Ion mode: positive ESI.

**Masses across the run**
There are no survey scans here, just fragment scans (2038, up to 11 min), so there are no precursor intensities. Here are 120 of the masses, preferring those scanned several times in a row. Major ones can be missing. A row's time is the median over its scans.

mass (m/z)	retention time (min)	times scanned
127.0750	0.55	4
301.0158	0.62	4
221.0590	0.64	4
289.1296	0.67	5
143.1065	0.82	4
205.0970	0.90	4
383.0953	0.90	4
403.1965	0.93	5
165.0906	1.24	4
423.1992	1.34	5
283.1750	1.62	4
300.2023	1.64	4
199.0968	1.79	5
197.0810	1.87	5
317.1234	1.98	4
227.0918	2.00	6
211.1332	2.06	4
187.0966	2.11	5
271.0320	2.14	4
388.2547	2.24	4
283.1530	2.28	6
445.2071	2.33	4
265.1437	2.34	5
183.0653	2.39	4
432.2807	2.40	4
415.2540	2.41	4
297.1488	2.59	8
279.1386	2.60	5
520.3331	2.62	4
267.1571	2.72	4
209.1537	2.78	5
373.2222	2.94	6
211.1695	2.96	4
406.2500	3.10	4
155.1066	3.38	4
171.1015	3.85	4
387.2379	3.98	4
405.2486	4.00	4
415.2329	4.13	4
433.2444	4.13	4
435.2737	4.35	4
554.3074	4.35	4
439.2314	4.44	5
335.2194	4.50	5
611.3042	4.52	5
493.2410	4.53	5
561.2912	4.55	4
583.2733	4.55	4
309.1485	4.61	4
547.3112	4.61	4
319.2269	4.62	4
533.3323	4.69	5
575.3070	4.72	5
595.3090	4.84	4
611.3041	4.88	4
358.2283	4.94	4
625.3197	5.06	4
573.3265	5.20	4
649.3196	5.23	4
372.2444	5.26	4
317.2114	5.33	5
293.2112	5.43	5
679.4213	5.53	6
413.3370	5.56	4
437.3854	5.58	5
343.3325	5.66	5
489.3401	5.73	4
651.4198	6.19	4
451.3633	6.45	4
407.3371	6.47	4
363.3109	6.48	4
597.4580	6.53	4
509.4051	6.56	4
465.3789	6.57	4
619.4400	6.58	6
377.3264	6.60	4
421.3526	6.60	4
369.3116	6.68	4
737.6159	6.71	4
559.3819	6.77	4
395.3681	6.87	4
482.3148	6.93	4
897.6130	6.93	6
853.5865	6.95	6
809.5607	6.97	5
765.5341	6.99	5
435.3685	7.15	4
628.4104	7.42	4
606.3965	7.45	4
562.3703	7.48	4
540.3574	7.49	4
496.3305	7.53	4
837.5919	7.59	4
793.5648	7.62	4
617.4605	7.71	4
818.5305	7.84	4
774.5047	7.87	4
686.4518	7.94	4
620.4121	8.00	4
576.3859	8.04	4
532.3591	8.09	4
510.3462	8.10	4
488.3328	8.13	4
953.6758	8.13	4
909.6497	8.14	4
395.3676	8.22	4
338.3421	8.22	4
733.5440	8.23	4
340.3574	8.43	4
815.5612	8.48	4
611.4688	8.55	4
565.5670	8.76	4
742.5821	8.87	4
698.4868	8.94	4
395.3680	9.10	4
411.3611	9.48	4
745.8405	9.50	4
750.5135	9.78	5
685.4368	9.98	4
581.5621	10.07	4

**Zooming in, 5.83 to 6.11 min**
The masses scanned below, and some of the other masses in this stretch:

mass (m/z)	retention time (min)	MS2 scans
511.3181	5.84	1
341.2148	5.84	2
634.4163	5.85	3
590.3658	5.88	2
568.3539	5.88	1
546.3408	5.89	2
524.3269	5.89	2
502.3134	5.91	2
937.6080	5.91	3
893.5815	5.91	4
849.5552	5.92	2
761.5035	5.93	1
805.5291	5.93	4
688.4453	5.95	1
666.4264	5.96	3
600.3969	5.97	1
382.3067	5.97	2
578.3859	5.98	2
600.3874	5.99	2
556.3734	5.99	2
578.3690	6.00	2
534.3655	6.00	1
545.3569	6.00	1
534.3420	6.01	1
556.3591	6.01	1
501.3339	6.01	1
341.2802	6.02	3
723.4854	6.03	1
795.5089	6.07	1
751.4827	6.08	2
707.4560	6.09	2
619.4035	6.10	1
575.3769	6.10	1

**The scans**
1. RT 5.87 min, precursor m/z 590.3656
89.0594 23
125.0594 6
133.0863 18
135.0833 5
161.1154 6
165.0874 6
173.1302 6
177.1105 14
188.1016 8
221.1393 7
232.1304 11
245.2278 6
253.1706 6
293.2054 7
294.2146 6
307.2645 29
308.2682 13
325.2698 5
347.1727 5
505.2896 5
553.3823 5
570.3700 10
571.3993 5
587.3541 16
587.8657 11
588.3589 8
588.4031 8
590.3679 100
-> By mass alone: 133.0863 C6H13O3+, 89.0594 C4H9O2+. No formula scored well. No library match.

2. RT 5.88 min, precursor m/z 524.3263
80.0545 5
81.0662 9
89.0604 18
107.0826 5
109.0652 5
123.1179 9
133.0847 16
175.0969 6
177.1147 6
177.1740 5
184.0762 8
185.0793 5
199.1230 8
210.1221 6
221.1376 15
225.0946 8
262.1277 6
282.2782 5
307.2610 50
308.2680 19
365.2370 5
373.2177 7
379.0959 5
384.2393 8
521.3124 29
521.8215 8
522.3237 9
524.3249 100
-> By mass alone: 109.0652 C7H9O+, 89.0604 C4H9O2+. No formula scored well. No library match.

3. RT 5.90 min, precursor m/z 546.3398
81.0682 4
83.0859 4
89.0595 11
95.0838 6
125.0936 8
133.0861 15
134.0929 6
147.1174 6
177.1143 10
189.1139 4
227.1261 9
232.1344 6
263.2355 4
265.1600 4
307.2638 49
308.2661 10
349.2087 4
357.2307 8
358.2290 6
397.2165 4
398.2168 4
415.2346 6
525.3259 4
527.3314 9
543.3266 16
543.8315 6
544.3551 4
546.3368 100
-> By mass alone: 147.1174 C11H15+, 133.0861 C6H13O3+, 89.0595 C4H9O2+, 83.0859 C6H11+. No formula scored well. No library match.

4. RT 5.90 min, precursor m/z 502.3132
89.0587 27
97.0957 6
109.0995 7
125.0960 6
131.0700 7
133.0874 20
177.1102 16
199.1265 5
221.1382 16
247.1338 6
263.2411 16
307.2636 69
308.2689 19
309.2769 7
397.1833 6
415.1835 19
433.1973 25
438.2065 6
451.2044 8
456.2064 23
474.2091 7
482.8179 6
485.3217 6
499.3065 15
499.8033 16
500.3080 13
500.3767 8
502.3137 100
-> Best ion formula, uncertain: C27H45NNaO6+. A better scan would help confirm this.

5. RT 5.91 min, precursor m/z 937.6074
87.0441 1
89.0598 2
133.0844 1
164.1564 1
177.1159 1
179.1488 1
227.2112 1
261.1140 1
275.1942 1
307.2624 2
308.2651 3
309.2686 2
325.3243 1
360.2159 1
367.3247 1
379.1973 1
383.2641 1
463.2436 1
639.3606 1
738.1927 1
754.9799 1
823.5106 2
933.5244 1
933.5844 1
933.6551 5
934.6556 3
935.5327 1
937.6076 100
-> By mass alone: 89.0598 C4H9O2+, 87.0441 C4H7O2+. No formula scored well. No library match.

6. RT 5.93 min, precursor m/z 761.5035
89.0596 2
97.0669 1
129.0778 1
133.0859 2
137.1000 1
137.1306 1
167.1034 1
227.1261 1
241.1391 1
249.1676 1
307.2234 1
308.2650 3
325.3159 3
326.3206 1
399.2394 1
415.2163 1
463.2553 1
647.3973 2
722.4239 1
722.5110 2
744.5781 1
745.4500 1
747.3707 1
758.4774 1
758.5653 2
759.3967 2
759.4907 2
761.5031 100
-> Best ion formula, uncertain: C38H74NaO13+. This spectrum alone may not be enough to confirm it.

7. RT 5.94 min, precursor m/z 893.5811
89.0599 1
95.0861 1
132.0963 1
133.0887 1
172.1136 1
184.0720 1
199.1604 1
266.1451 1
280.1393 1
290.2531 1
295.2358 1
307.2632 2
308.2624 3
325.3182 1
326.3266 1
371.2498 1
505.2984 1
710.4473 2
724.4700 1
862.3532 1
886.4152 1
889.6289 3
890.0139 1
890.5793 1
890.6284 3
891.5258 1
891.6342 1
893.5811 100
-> By mass alone: 95.0861 C7H11+, 89.0599 C4H9O2+. No formula scored well. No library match.

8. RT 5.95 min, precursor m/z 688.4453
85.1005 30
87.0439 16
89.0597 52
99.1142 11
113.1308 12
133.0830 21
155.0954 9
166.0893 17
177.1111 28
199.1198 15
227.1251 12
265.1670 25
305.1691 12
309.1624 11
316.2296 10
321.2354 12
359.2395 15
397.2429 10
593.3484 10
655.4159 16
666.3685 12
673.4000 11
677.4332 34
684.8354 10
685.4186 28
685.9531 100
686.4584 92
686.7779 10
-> By mass alone: 89.0597 C4H9O2+, 87.0439 C4H7O2+, 85.1005 C6H13+. No formula scored well. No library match.

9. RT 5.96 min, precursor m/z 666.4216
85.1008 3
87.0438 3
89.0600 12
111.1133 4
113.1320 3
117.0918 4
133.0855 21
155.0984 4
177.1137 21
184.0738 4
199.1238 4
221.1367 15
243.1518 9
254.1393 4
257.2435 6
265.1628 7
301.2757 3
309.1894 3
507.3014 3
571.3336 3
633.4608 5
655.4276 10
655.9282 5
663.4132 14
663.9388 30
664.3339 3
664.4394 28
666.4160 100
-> By mass alone: 113.1320 C8H17+, 89.0600 C4H9O2+, 87.0438 C4H7O2+, 85.1008 C6H13+. No formula scored well. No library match.

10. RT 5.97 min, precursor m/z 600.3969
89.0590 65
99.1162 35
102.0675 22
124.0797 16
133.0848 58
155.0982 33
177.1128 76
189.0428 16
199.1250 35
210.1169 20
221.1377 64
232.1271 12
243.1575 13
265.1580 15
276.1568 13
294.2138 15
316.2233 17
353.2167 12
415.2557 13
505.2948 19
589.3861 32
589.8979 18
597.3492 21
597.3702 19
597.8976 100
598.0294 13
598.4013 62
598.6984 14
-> By mass alone: 99.1162 C7H15+, 89.0590 C4H9O2+. No formula scored well. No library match.

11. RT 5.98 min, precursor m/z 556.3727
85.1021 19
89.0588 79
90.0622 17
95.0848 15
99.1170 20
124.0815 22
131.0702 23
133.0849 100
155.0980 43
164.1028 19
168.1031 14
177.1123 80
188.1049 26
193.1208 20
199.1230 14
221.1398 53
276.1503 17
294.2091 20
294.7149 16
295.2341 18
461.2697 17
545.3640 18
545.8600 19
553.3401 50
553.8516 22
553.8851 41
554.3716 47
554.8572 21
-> By mass alone: 131.0702 C6H11O3+, 99.1170 C7H15+, 95.0848 C7H11+. No formula scored well. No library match.

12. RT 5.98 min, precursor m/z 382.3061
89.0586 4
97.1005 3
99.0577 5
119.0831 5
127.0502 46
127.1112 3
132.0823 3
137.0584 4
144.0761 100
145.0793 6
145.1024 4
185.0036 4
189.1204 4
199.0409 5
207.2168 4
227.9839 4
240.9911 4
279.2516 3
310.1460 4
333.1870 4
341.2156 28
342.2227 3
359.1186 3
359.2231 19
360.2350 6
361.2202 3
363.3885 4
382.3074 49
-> Best ion formula, uncertain: C21H40N3O3+. A better scan would help confirm this. Estimated probability 0.79.
Annotated peaks:
  m/z 127.0502 C5H7N2O2+
  m/z 144.0761 C5H10N3O2+
  m/z 382.3074 C21H40N3O3+ (precursor)

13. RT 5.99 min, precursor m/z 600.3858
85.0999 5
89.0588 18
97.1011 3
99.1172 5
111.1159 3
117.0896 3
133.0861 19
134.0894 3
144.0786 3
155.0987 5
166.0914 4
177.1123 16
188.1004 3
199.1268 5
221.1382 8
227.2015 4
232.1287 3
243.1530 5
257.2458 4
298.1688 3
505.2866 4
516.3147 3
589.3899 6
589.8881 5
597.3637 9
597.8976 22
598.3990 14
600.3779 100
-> By mass alone: 133.0861 C6H13O3+, 99.1172 C7H15+, 97.1011 C7H13+. No formula scored well. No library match.

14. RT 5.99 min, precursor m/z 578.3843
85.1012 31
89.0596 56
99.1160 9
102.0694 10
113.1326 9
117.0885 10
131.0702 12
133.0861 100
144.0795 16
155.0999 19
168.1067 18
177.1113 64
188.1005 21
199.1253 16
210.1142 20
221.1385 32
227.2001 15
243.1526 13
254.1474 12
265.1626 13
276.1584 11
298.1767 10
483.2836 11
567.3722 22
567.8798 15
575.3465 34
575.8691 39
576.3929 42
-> By mass alone: 133.0861 C6H13O3+, 131.0702 C6H11O3+, 113.1326 C8H17+, 89.0596 C4H9O2+, 85.1012 C6H13+. No formula scored well. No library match.

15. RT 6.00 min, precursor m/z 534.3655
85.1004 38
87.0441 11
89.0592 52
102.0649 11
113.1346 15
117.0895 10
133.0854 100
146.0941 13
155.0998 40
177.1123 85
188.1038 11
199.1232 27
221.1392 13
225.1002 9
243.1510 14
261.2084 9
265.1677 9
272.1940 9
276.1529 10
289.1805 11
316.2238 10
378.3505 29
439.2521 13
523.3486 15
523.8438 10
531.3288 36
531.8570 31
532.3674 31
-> Best ion formula, uncertain: C26H53N3O6P+. Another ion of the same compound would help confirm this.

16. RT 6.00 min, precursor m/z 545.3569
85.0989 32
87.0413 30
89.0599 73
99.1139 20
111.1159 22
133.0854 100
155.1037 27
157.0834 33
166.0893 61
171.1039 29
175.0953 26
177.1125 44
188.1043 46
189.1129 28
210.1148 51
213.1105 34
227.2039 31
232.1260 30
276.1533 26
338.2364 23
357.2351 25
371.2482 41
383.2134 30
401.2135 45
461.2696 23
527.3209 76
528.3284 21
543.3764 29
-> By mass alone: 89.0599 C4H9O2+. No formula scored well. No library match.

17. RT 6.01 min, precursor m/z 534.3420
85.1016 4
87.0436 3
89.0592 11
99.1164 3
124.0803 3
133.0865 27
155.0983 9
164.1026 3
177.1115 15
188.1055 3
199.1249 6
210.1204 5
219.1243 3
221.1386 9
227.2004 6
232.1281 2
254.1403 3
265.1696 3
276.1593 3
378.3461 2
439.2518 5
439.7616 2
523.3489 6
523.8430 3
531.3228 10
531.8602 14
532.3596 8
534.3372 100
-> By mass alone: 133.0865 C6H13O3+, 99.1164 C7H15+, 89.0592 C4H9O2+, 87.0436 C4H7O2+, 85.1016 C6H13+. No formula scored well. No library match.

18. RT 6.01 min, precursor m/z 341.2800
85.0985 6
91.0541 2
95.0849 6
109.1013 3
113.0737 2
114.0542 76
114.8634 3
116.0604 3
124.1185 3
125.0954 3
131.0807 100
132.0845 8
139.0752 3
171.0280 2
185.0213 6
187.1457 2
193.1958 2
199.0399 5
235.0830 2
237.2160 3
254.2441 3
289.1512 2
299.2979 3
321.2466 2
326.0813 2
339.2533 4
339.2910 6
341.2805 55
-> Ion C19H37N2O3+, likely [M+H]+ of C19H36N2O3; structure open. A better scan would help confirm this. Estimated probability 0.75.
Annotated peaks:
  m/z 95.0849 C7H11+
  m/z 114.0542 C5H8NO2+
  m/z 131.0807 C5H11N2O2+
  m/z 341.2805 C19H37N2O3+ (precursor)

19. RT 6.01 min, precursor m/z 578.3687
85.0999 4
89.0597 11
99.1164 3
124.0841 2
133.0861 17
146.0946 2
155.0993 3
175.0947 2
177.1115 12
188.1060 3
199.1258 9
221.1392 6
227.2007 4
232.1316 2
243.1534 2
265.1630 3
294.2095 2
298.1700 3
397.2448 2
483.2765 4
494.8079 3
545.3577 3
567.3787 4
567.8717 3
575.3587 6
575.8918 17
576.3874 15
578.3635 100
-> By mass alone: 133.0861 C6H13O3+, 99.1164 C7H15+, 89.0597 C4H9O2+. No formula scored well. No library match.

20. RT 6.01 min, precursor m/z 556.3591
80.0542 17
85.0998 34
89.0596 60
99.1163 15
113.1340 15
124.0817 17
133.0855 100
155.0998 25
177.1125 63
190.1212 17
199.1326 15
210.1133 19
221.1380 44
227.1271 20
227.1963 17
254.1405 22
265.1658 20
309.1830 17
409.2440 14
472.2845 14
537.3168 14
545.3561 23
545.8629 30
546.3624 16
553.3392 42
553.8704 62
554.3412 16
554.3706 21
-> By mass alone: 99.1163 C7H15+, 89.0596 C4H9O2+. No formula scored well. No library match.

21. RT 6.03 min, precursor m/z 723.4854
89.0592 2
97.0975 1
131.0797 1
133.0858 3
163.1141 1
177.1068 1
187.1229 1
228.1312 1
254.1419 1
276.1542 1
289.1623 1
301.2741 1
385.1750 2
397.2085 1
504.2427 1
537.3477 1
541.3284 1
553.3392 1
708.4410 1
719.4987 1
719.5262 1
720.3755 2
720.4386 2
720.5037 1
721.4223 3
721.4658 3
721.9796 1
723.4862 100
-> Composition C35H72NaO13+; not identified further. Another ion of the same compound would help confirm this.

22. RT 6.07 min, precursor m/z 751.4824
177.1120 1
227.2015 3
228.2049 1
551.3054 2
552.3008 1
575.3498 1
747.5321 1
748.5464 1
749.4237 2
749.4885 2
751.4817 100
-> Best ion formula, uncertain: C36H72NaO14+. A better scan would help confirm this.

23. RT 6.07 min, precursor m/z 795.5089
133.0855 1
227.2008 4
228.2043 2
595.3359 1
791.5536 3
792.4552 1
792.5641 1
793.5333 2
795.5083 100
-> Best ion formula, uncertain: C38H76NaO15+. Another ion of the same compound would help confirm this.

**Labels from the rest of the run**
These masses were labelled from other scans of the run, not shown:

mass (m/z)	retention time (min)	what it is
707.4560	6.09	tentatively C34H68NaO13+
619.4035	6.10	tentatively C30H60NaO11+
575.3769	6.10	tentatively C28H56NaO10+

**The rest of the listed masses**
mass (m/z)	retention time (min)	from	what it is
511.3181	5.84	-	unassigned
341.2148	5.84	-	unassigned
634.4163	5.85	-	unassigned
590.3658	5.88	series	likely a PEG-type polymer or detergent, in a series 44.026 Da apart in neutral mass
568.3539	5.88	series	likely a PEG-type polymer or detergent, in a series 44.026 Da apart in neutral mass
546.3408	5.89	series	likely a PEG-type polymer or detergent, in a series 44.026 Da apart in neutral mass
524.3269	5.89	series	likely a PEG-type polymer or detergent, in a series 44.026 Da apart in neutral mass
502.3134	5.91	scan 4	tentatively C27H45NNaO6+, in a PEG-type series, so probably a contaminant
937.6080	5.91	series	likely a PEG-type polymer or detergent, in a series 44.026 Da apart in neutral mass
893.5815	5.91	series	likely a PEG-type polymer or detergent, in a series 44.026 Da apart in neutral mass
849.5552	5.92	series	likely a PEG-type polymer or detergent, in a series 44.026 Da apart in neutral mass
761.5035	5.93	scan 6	tentatively C38H74NaO13+, in a PEG-type series, so probably a contaminant
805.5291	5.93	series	likely a PEG-type polymer or detergent, in a series 44.026 Da apart in neutral mass
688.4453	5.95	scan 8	unassigned
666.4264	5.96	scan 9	unassigned
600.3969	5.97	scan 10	unassigned
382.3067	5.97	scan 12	tentatively C21H40N3O3+
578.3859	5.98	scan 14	unassigned
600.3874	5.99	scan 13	unassigned
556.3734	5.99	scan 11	unassigned
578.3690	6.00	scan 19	unassigned
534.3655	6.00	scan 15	tentatively C26H53N3O6P+
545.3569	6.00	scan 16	unassigned
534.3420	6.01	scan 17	unassigned
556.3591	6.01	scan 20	unassigned
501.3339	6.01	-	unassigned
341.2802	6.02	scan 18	probably C19H36N2O3 [M+H]+
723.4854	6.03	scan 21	probably C35H72NaO13+
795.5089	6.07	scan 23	tentatively C38H76NaO15+
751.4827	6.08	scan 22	tentatively C36H72NaO14+